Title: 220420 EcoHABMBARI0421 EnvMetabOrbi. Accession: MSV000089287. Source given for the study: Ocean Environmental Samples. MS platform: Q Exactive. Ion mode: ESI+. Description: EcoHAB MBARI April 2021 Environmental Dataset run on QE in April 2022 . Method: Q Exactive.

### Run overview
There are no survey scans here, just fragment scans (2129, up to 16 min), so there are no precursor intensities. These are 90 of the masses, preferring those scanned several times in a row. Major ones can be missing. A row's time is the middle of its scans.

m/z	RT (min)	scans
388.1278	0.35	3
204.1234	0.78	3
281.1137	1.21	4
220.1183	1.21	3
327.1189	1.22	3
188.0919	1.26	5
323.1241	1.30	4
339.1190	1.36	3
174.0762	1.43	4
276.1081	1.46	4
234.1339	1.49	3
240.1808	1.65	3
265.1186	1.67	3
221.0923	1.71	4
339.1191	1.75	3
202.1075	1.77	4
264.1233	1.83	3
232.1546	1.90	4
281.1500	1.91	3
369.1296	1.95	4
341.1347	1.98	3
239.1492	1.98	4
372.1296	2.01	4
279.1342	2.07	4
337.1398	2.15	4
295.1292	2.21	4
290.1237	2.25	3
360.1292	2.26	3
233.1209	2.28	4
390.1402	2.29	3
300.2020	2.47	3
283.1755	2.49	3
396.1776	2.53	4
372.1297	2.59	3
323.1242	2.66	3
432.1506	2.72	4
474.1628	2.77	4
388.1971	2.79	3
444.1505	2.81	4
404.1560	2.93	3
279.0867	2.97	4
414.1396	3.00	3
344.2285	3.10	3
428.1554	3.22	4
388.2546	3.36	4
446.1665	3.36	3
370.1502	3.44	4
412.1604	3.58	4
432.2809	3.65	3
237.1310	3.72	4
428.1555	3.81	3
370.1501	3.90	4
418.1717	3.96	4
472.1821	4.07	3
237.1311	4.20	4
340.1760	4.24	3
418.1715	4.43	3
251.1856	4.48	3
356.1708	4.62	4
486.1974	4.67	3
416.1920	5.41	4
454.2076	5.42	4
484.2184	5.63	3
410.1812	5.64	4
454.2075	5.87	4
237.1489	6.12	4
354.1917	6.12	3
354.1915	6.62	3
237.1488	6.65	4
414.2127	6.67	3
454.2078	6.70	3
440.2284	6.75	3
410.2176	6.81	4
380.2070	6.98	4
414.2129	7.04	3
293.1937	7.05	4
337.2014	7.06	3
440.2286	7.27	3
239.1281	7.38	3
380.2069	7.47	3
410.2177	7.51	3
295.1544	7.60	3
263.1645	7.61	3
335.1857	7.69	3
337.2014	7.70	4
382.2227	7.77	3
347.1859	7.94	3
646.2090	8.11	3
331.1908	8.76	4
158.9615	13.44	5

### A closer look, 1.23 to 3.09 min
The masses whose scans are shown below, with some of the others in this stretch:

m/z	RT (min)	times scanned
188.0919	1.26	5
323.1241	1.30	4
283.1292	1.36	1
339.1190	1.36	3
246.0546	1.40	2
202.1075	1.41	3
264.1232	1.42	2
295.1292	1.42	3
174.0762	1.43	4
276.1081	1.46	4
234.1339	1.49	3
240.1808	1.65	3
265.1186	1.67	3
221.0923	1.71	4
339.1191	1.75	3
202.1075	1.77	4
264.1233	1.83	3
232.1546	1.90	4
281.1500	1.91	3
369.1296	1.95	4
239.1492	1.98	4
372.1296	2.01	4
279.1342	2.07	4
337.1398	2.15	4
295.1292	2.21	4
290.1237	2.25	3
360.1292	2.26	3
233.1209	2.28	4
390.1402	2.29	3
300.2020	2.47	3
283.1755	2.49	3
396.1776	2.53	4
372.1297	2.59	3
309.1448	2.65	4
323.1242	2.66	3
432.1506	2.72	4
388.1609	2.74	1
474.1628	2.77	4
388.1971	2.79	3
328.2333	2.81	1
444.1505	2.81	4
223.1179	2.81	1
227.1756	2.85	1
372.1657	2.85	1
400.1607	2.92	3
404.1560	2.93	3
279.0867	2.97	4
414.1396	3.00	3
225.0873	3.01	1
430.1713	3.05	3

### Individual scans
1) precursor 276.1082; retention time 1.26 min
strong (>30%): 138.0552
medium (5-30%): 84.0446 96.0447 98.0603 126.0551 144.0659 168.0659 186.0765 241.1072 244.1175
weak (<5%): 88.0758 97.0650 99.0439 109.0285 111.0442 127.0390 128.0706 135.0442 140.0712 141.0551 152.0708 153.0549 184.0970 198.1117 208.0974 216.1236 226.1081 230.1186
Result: Ion formula C11H18NO7+; adduct and structure open. Likely class: Organooxygen compounds.
Peaks: 186.0765 = C8H12NO4+ (loss of C3H6O3); 184.0970 = C9H14NO3+ (loss of C2H4O4); 168.0659 = C8H10NO3+ (loss of C3H8O4); 144.0659 = C6H10NO3+ (loss of C5H8O4); 140.0712 = C7H10NO2+ (loss of C4H8O5); 138.0552 = C7H8NO2+ (loss of C4H10O5); 128.0706 = C6H10NO2+ (loss of C5H8O5); 126.0551 = C6H8NO2+ (loss of C5H10O5); 98.0603 = C5H8NO+ (loss of C6H10O6); 96.0447 = C5H6NO+ (loss of C6H12O6); 88.0758 = C4H10NO+ (loss of C7H8O6); 84.0446 = C4H6NO+ (loss of C7H12O6)

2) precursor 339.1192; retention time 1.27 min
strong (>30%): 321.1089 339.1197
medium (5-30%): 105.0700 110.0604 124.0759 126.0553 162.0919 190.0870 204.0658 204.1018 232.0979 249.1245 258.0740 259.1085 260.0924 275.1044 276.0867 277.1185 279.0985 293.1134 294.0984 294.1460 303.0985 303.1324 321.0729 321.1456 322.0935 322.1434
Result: Likely formula C15H18N2O7 ([M+H]+, ion C15H19N2O7+).
Peaks: 339.1197 = precursor; 322.0935 = C15H16NO7+ (loss of NH3); 321.1089 = C15H17N2O6+ (loss of H2O); 303.0985 = C15H15N2O5+ (loss of 2 H2O); 294.0984 = C14H16NO6+ (loss of CH3NO); 293.1134 = C14H17N2O5+ (loss of CH2O2); 279.0985 = C13H15N2O5+ (loss of C2H4O2); 277.1185 = C14H17N2O4+ (loss of CH2O3); 276.0867 = C14H14NO5+ (loss of CH5NO2); 260.0924 = C14H14NO4+ (loss of CH5NO3); 259.1085 = C14H15N2O3+ (loss of CH4O4); 249.1245 = C13H17N2O3+ (loss of C2H2O4); 232.0979 = C13H14NO3+ (loss of C2H5NO4); 204.1018 = C12H14NO2+ (loss of C3H5NO5); 204.0658 = C11H10NO3+ (loss of C4H9NO4); 190.0870 = C11H12NO2+ (loss of C4H7NO5); 162.0919 = C10H12NO+ (loss of C5H7NO6); 126.0553 = C6H8NO2+; 124.0759 = C7H10NO+; 110.0604 = C6H8NO+; 105.0700 = C8H9+

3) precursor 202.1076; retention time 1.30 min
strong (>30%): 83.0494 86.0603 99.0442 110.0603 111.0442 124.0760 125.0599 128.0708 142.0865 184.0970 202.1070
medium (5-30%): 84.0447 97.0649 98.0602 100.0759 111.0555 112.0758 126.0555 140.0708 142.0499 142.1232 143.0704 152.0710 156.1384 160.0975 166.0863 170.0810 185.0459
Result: Ion formula C9H16NO4+; adduct and structure open.
Peaks: 202.1070 = precursor; 184.0970 = C9H14NO3+ (loss of H2O); 170.0810 = C8H12NO3+ (loss of CH4O); 166.0863 = C9H12NO2+ (loss of 2 H2O); 160.0975 = C7H14NO3+ (loss of C2H2O); 152.0710 = C8H10NO2+; 143.0704 = C7H11O3+ (loss of C2H5NO); 142.0865 = C7H12NO2+ (loss of C2H4O2); 142.0499 = C6H8NO3+ (loss of C3H8O); 140.0708 = C7H10NO2+ (loss of C2H6O2); 128.0708 = C6H10NO2+ (loss of C3H6O2); 126.0555 = C6H8NO2+ (loss of C3H8O2); 125.0599 = C7H9O2+ (loss of C2H7NO2); 124.0760 = C7H10NO+ (loss of C2H6O3); 112.0758 = C6H10NO+ (loss of C3H6O3); 111.0442 = C6H7O2+ (loss of C3H9NO2); 110.0603 = C6H8NO+ (loss of C3H8O3); 100.0759 = C5H10NO+ (loss of C4H6O3); 99.0442 = C5H7O2+ (loss of C4H9NO2); 98.0602 = C5H8NO+ (loss of C4H8O3); 97.0649 = C6H9O+ (loss of C3H7NO3); 86.0603 = C4H8NO+ (loss of C5H8O3); 84.0447 = C4H6NO+ (loss of C5H10O3); 83.0494 = C5H7O+ (loss of C4H9NO3)

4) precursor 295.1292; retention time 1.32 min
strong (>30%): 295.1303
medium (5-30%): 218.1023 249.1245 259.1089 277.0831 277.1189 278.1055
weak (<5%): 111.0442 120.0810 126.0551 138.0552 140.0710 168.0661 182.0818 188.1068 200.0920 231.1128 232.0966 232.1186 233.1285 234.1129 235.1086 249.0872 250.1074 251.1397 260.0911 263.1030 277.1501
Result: Ion formula C14H19N2O5+; adduct and structure open.
Peaks: 295.1303 = precursor; 277.1189 = C14H17N2O4+ (loss of H2O); 263.1030 = C13H15N2O4+ (loss of CH4O); 259.1089 = C14H15N2O3+ (loss of 2 H2O); 251.1397 = C13H19N2O3+ (loss of CO2); 250.1074 = C13H16NO4+ (loss of CH3NO); 249.1245 = C13H17N2O3+ (loss of CH2O2); 249.0872 = C12H13N2O4+ (loss of C2H6O); 235.1086 = C12H15N2O3+ (loss of C2H4O2); 234.1129 = C13H16NO3+ (loss of CH3NO2); 233.1285 = C13H17N2O2+ (loss of CH2O3); 232.0966 = C13H14NO3+ (loss of CH5NO2); 231.1128 = C13H15N2O2+ (loss of CH2O2 + H2O); 218.1023 = C9H16NO5+ (loss of C5H3N); 200.0920 = C9H14NO4+ (loss of C5H5NO); 188.1068 = C12H14NO+ (loss of C2H5NO4); 182.0818 = C9H12NO3+ (loss of C5H7NO2); 168.0661 = C8H10NO3+ (loss of C6H9NO2); 140.0710 = C7H10NO2+ (loss of C7H9NO3); 138.0552 = C7H8NO2+ (loss of C7H11NO3); 126.0551 = C6H8NO2+ (loss of C8H11NO3); 120.0810 = C8H10N+ (loss of C6H9NO5); 111.0442 = C6H7O2+ (loss of C8H12N2O3)

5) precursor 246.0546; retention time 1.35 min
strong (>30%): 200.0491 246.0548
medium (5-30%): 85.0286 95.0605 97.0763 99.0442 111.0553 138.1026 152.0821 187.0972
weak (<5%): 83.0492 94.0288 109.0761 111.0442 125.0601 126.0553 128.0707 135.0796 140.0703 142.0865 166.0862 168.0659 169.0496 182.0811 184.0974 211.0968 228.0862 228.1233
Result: Tentative composition C8H12N3O4S+.
Peaks: 246.0548 = precursor; 200.0491 = C7H10N3O2S+ (loss of CH2O2); 168.0659 = C8H10NO3+ (loss of H2N2OS); 152.0821 = C7H10N3O+ (loss of CH2O3S); 142.0865 = C7H12NO2+ (loss of CN2O2S); 140.0703 = C7H10NO2+ (loss of CH2N2O2S); 138.1026 = C7H12N3+ (loss of CO4S); 128.0707 = C6H10NO2+ (loss of C2H2N2O2S); 126.0553 = C6H8NO2+ (loss of C2H4N2O2S); 125.0601 = C7H9O2+ (loss of CH3N3O2S); 111.0553 = C5H7N2O+ (loss of C3H5NO3S); 111.0442 = C6H7O2+ (loss of C2H5N3O2S); 109.0761 = C6H9N2+ (loss of C2H3NO4S); 99.0442 = C5H7O2+ (loss of C3H5N3O2S); 97.0763 = C5H9N2+ (loss of C3H3NO4S); 95.0605 = C5H7N2+ (loss of C3H5NO4S); 94.0288 = C5H4NO+ (loss of C3H8N2O3S); 85.0286 = C4H5O2+ (loss of C4H7N3O2S); 83.0492 = C5H7O+ (loss of C3H5N3O3S)

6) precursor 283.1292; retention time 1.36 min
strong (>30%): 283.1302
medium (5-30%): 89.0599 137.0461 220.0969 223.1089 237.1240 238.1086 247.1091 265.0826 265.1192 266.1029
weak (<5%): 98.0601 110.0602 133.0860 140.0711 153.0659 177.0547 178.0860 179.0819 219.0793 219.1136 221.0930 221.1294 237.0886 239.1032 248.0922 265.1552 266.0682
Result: Ion formula C13H19N2O5+; adduct and structure open.
Peaks: 283.1302 = precursor; 266.1029 = C13H16NO5+ (loss of NH3); 265.1192 = C13H17N2O4+ (loss of H2O); 248.0922 = C13H14NO4+ (loss of H2O + NH3); 247.1091 = C13H15N2O3+ (loss of 2 H2O); 239.1032 = C11H15N2O4+ (loss of C2H4O); 238.1086 = C12H16NO4+ (loss of CH3NO); 237.1240 = C12H17N2O3+ (loss of CH2O2); 223.1089 = C11H15N2O3+ (loss of C2H4O2); 221.1294 = C12H17N2O2+ (loss of CH2O3); 221.0930 = C11H13N2O3+ (loss of C2H6O2); 220.0969 = C12H14NO3+ (loss of CH5NO2); 219.1136 = C12H15N2O2+ (loss of CH2O2 + H2O); 179.0819 = C9H11N2O2+ (loss of C4H8O3); 178.0860 = C10H12NO2+ (loss of C3H7NO3); 177.0547 = C10H9O3+ (loss of C3H10N2O2); 153.0659 = C7H9N2O2+ (loss of C6H10O3); 140.0711 = C7H10NO2+ (loss of C6H9NO3); 133.0860 = C6H13O3+ (loss of C7H6N2O2); 110.0602 = C6H8NO+ (loss of C7H11NO4); 98.0601 = C5H8NO+ (loss of C8H11NO4); 89.0599 = C4H9O2+ (loss of C9H10N2O3)

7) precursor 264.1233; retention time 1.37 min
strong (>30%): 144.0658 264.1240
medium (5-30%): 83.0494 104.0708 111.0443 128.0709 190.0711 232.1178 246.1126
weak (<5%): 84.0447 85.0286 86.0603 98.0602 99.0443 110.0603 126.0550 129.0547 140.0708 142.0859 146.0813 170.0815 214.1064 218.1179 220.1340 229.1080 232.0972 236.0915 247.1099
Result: Ion formula C14H18NO4+; adduct and structure open.
Peaks: 264.1240 = precursor; 246.1126 = C14H16NO3+ (loss of H2O); 236.0915 = C12H14NO4+ (loss of C2H4); 232.0972 = C13H14NO3+ (loss of CH4O); 220.1340 = C13H18NO2+ (loss of CO2); 218.1179 = C13H16NO2+ (loss of CH2O2); 170.0815 = C8H12NO3+ (loss of C6H6O); 146.0813 = C6H12NO3+ (loss of C8H6O); 144.0658 = C6H10NO3+ (loss of C8H8O); 142.0859 = C7H12NO2+ (loss of C7H6O2); 140.0708 = C7H10NO2+ (loss of C7H8O2); 129.0547 = C6H9O3+ (loss of C8H9NO); 128.0709 = C6H10NO2+ (loss of C8H8O2); 126.0550 = C6H8NO2+ (loss of C8H10O2); 111.0443 = C6H7O2+ (loss of C8H11NO2); 110.0603 = C6H8NO+ (loss of C8H10O3); 104.0708 = C4H10NO2+ (loss of C10H8O2); 99.0443 = C5H7O2+ (loss of C9H11NO2); 98.0602 = C5H8NO+ (loss of C9H10O3); 86.0603 = C4H8NO+ (loss of C10H10O3); 85.0286 = C4H5O2+ (loss of C10H13NO2); 84.0447 = C4H6NO+ (loss of C10H12O3); 83.0494 = C5H7O+ (loss of C9H11NO3)

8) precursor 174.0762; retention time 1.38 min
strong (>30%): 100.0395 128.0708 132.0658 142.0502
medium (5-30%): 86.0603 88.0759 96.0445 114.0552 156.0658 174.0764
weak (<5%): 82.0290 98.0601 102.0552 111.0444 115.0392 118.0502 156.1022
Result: Ion formula C7H12NO4+; adduct and structure open.
Peaks: 174.0764 = precursor; 156.0658 = C7H10NO3+ (loss of H2O); 142.0502 = C6H8NO3+ (loss of CH4O); 132.0658 = C5H10NO3+ (loss of C2H2O); 128.0708 = C6H10NO2+ (loss of CH2O2); 114.0552 = C5H8NO2+ (loss of C2H4O2); 100.0395 = C4H6NO2+ (loss of C3H6O2); 96.0445 = C5H6NO+ (loss of C2H6O3); 88.0759 = C4H10NO+ (loss of C3H2O3); 86.0603 = C4H8NO+ (loss of C3H4O3)

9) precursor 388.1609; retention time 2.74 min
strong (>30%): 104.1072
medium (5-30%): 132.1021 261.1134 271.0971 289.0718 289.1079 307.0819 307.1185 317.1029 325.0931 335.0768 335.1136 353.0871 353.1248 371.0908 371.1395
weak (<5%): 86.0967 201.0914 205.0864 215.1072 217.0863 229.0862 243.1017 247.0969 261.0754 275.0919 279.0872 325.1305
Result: Ion formula C17H26NO9+; adduct and structure open.
Peaks: 335.1136 = C17H19O7+ (loss of 2 H2O + NH3); 325.0931 = C15H17O8+; 317.1029 = C17H17O6+; 307.1185 = C16H19O6+; 307.0819 = C15H15O7+; 289.1079 = C16H17O5+; 289.0718 = C15H13O6+; 279.0872 = C14H15O6+; 271.0971 = C16H15O4+; 261.1134 = C15H17O4+; 261.0754 = C14H13O5+; 243.1017 = C15H15O3+; 205.0864 = C12H13O3+ (loss of C5H13NO6)

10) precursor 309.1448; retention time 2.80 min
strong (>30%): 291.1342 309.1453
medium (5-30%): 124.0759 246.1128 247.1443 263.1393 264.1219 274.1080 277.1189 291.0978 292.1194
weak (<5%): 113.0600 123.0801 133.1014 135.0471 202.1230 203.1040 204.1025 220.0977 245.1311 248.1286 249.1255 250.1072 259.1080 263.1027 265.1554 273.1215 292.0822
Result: Ion formula C15H21N2O5+; adduct and structure open.
Peaks: 309.1453 = precursor; 292.1194 = C15H18NO5+ (loss of NH3); 291.1342 = C15H19N2O4+ (loss of H2O); 277.1189 = C14H17N2O4+ (loss of CH4O); 274.1080 = C15H16NO4+ (loss of H2O + NH3); 265.1554 = C14H21N2O3+ (loss of CO2); 263.1393 = C14H19N2O3+ (loss of CH2O2); 263.1027 = C13H15N2O4+ (loss of C2H6O); 259.1080 = C14H15N2O3+; 250.1072 = C13H16NO4+ (loss of C2H5NO); 248.1286 = C14H18NO3+ (loss of CH3NO2); 247.1443 = C14H19N2O2+ (loss of CH2O3); 246.1128 = C14H16NO3+ (loss of CH5NO2); 220.0977 = C12H14NO3+ (loss of C3H7NO2); 204.1025 = C12H14NO2+ (loss of C3H7NO3); 202.1230 = C13H16NO+ (loss of C2H5NO4); 133.1014 = C10H13+ (loss of C5H8N2O5); 124.0759 = C7H10NO+ (loss of C8H11NO4); 123.0801 = C8H11O+ (loss of C7H10N2O4); 113.0600 = C6H9O2+ (loss of C9H12N2O3)

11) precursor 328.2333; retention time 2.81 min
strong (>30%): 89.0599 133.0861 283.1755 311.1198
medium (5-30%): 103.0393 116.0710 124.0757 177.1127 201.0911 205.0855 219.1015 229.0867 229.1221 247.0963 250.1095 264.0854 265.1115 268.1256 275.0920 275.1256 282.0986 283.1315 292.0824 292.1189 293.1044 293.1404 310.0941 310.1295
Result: Likely formula C14H30O7 ([M+NH4]+, ion C14H34NO7+). Likely class: Organooxygen compounds.
Peaks: 283.1755 = C12H27O7+ (loss of C2H7N); 177.1127 = C8H17O4+; 133.0861 = C6H13O3+; 103.0393 = C4H7O3+; 89.0599 = C4H9O2+

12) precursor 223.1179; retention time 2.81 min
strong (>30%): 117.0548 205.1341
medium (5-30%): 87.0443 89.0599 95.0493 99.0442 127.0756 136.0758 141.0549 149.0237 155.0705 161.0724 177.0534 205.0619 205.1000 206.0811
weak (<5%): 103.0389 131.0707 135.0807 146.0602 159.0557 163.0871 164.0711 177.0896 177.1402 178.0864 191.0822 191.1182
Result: Likely formula C9H18O6 ([M+H]+, ion C9H19O6+).
Peaks: 155.0705 = C8H11O3+; 141.0549 = C7H9O3+; 127.0756 = C7H11O2+; 117.0548 = C5H9O3+ (loss of C4H10O3); 99.0442 = C5H7O2+; 95.0493 = C6H7O+; 89.0599 = C4H9O2+ (loss of C5H10O4); 87.0443 = C4H7O2+ (loss of C5H12O4)

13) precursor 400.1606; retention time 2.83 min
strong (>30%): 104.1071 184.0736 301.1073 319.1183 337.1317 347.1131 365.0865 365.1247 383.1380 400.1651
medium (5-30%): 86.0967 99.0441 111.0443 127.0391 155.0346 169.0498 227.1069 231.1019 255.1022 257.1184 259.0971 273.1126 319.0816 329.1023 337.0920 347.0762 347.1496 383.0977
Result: Precursor ion composition C18H26NO9+; no structure assigned.
Peaks: 400.1651 = precursor; 365.1247 = C18H21O8+ (loss of H2O + NH3); 347.1131 = C18H19O7+ (loss of 2 H2O + NH3); 337.0920 = C16H17O8+; 329.1023 = C18H17O6+; 319.1183 = C17H19O6+; 319.0816 = C16H15O7+; 301.1073 = C17H17O5+; 273.1126 = C16H17O4+; 259.0971 = C15H15O4+; 257.1184 = C16H17O3+; 255.1022 = C16H15O3+; 231.1019 = C14H15O3+ (loss of C4H11NO6); 227.1069 = C15H15O2+; 169.0498 = C8H9O4+; 155.0346 = C7H7O4+; 127.0391 = C6H7O3+; 111.0443 = C6H7O2+; 99.0441 = C5H7O2+

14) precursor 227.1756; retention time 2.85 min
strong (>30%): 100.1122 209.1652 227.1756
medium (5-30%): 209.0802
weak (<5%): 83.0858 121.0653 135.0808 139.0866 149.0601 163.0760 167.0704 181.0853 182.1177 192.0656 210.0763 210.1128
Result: Ion formula C12H23N2O2+; adduct and structure open.
Peaks: 227.1756 = precursor; 209.1652 = C12H21N2O+ (loss of H2O); 182.1177 = C10H16NO2+ (loss of C2H7N); 100.1122 = C6H14N+ (loss of C6H9NO2)

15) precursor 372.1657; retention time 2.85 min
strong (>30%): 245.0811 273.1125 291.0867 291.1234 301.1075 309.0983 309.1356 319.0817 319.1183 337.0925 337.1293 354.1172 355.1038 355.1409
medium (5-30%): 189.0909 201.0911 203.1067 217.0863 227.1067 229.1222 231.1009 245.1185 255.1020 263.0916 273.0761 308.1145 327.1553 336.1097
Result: Likely formula C17H22O8 ([M+NH4]+, ion C17H26NO8+).
Peaks: 337.1293 = C17H21O7+ (loss of H2O + NH3); 319.1183 = C17H19O6+ (loss of 2 H2O + NH3); 309.0983 = C15H17O7+; 301.1075 = C17H17O5+; 291.1234 = C16H19O5+; 291.0867 = C15H15O6+; 273.1125 = C16H17O4+; 273.0761 = C15H13O5+; 263.0916 = C14H15O5+; 255.1020 = C16H15O3+; 245.1185 = C15H17O3+; 245.0811 = C14H13O4+; 229.1222 = C15H17O2+; 227.1067 = C15H15O2+; 203.1067 = C13H15O2+ (loss of C4H11NO6); 201.0911 = C13H13O2+; 189.0909 = C12H13O2+ (loss of C5H13NO6)

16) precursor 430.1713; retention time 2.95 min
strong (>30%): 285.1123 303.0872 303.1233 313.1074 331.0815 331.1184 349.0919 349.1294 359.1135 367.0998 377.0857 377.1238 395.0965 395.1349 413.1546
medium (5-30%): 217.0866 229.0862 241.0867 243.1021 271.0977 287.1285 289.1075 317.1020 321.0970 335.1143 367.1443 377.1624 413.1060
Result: Likely formula C19H24O10 ([M+NH4]+, ion C19H28NO10+).
Peaks: 395.1349 = C19H23O9+ (loss of H2O + NH3); 377.1238 = C19H21O8+ (loss of 2 H2O + NH3); 359.1135 = C19H19O7+; 349.1294 = C18H21O7+; 349.0919 = C17H17O8+; 331.1184 = C18H19O6+; 331.0815 = C17H15O7+; 321.0970 = C16H17O7+; 317.1020 = C17H17O6+; 313.1074 = C18H17O5+; 303.1233 = C17H19O5+; 303.0872 = C16H15O6+; 289.1075 = C16H17O5+; 287.1285 = C17H19O4+; 285.1123 = C17H17O4+; 271.0977 = C16H15O4+; 229.0862 = C14H13O3+; 217.0866 = C13H13O3+

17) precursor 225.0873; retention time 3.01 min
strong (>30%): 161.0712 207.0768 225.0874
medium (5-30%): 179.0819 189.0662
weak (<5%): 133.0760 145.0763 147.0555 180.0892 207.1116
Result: Likely formula C10H12N2O4 ([M+H]+, ion C10H13N2O4+).
Peaks: 225.0874 = precursor; 207.0768 = C10H11N2O3+ (loss of H2O); 189.0662 = C10H9N2O2+ (loss of 2 H2O); 179.0819 = C9H11N2O2+ (loss of CH2O2); 161.0712 = C9H9N2O+ (loss of CH2O2 + H2O); 133.0760 = C8H9N2+ (loss of C2H4O4)

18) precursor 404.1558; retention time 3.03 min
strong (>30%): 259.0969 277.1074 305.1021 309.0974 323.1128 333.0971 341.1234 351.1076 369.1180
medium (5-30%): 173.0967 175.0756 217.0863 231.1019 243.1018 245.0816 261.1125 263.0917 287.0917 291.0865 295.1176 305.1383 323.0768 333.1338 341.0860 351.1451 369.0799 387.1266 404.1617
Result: Likely formula C17H22O10 ([M+NH4]+, ion C17H26NO10+).
Peaks: 369.1180 = C17H21O9+ (loss of H2O + NH3); 351.1076 = C17H19O8+ (loss of 2 H2O + NH3); 341.1234 = C16H21O8+ (loss of CH5NO2); 333.0971 = C17H17O7+; 323.1128 = C16H19O7+; 323.0768 = C15H15O8+; 309.0974 = C15H17O7+; 305.1021 = C16H17O6+; 295.1176 = C15H19O6+ (loss of C2H7NO4); 291.0865 = C15H15O6+; 287.0917 = C16H15O5+; 277.1074 = C15H17O5+; 263.0917 = C14H15O5+; 261.1125 = C15H17O4+; 259.0969 = C15H15O4+; 245.0816 = C14H13O4+; 243.1018 = C15H15O3+; 231.1019 = C14H15O3+; 217.0863 = C13H13O3+; 175.0756 = C11H11O2+; 173.0967 = C12H13O+

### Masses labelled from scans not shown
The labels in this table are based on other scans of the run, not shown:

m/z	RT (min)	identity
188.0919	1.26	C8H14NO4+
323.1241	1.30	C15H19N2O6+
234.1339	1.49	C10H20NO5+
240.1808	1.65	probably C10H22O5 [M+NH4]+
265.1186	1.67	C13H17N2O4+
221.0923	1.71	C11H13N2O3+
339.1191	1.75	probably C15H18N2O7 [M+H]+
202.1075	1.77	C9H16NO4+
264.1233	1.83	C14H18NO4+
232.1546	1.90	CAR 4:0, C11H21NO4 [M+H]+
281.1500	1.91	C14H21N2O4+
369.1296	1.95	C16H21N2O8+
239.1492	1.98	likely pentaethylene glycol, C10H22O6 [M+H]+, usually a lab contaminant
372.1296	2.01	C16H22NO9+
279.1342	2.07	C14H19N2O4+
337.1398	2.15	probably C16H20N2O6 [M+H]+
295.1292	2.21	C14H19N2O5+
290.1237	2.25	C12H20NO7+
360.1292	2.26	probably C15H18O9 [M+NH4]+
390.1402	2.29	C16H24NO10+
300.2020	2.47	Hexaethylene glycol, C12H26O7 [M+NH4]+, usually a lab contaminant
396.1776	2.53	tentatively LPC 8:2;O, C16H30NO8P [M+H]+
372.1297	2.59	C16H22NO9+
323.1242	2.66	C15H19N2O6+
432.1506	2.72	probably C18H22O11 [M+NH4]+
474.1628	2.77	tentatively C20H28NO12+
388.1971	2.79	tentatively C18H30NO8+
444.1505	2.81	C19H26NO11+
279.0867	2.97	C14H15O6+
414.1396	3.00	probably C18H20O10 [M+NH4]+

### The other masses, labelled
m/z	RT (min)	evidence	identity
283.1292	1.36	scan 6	C13H19N2O5+
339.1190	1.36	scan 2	probably C15H18N2O7 [M+H]+
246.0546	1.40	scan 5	tentatively C8H12N3O4S+
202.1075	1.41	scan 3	C9H16NO4+
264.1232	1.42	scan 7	C14H18NO4+
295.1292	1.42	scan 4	C14H19N2O5+
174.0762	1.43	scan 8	C7H12NO4+
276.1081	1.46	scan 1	C11H18NO7+
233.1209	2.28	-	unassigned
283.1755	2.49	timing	probably [M+H]+ of the molecule that gives 300.2020 (Hexaethylene glycol), usually a lab contaminant
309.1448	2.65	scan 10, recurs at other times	C15H21N2O5+ (perhaps background, or a peak's tail)
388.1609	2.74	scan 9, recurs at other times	C17H26NO9+ (perhaps background, or a peak's tail)
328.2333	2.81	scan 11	probably C14H30O7 [M+NH4]+
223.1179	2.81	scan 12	probably C9H18O6 [M+H]+
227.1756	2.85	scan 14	C12H23N2O2+
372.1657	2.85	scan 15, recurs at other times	probably C17H22O8 [M+NH4]+ (perhaps background, or a peak's tail)
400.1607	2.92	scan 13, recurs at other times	C18H26NO9+ (perhaps background, or a peak's tail)
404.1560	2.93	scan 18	probably C17H22O10 [M+NH4]+
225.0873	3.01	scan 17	probably C10H12N2O4 [M+H]+
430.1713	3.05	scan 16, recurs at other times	probably C19H24O10 [M+NH4]+ (perhaps background, or a peak's tail)

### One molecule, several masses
- At 2.47 min, 2 masses probably come from one molecule, Hexaethylene glycol (C12H26O7), usually a lab contaminant: 300.2020 [M+NH4]+ and 283.1755 [M+H]+.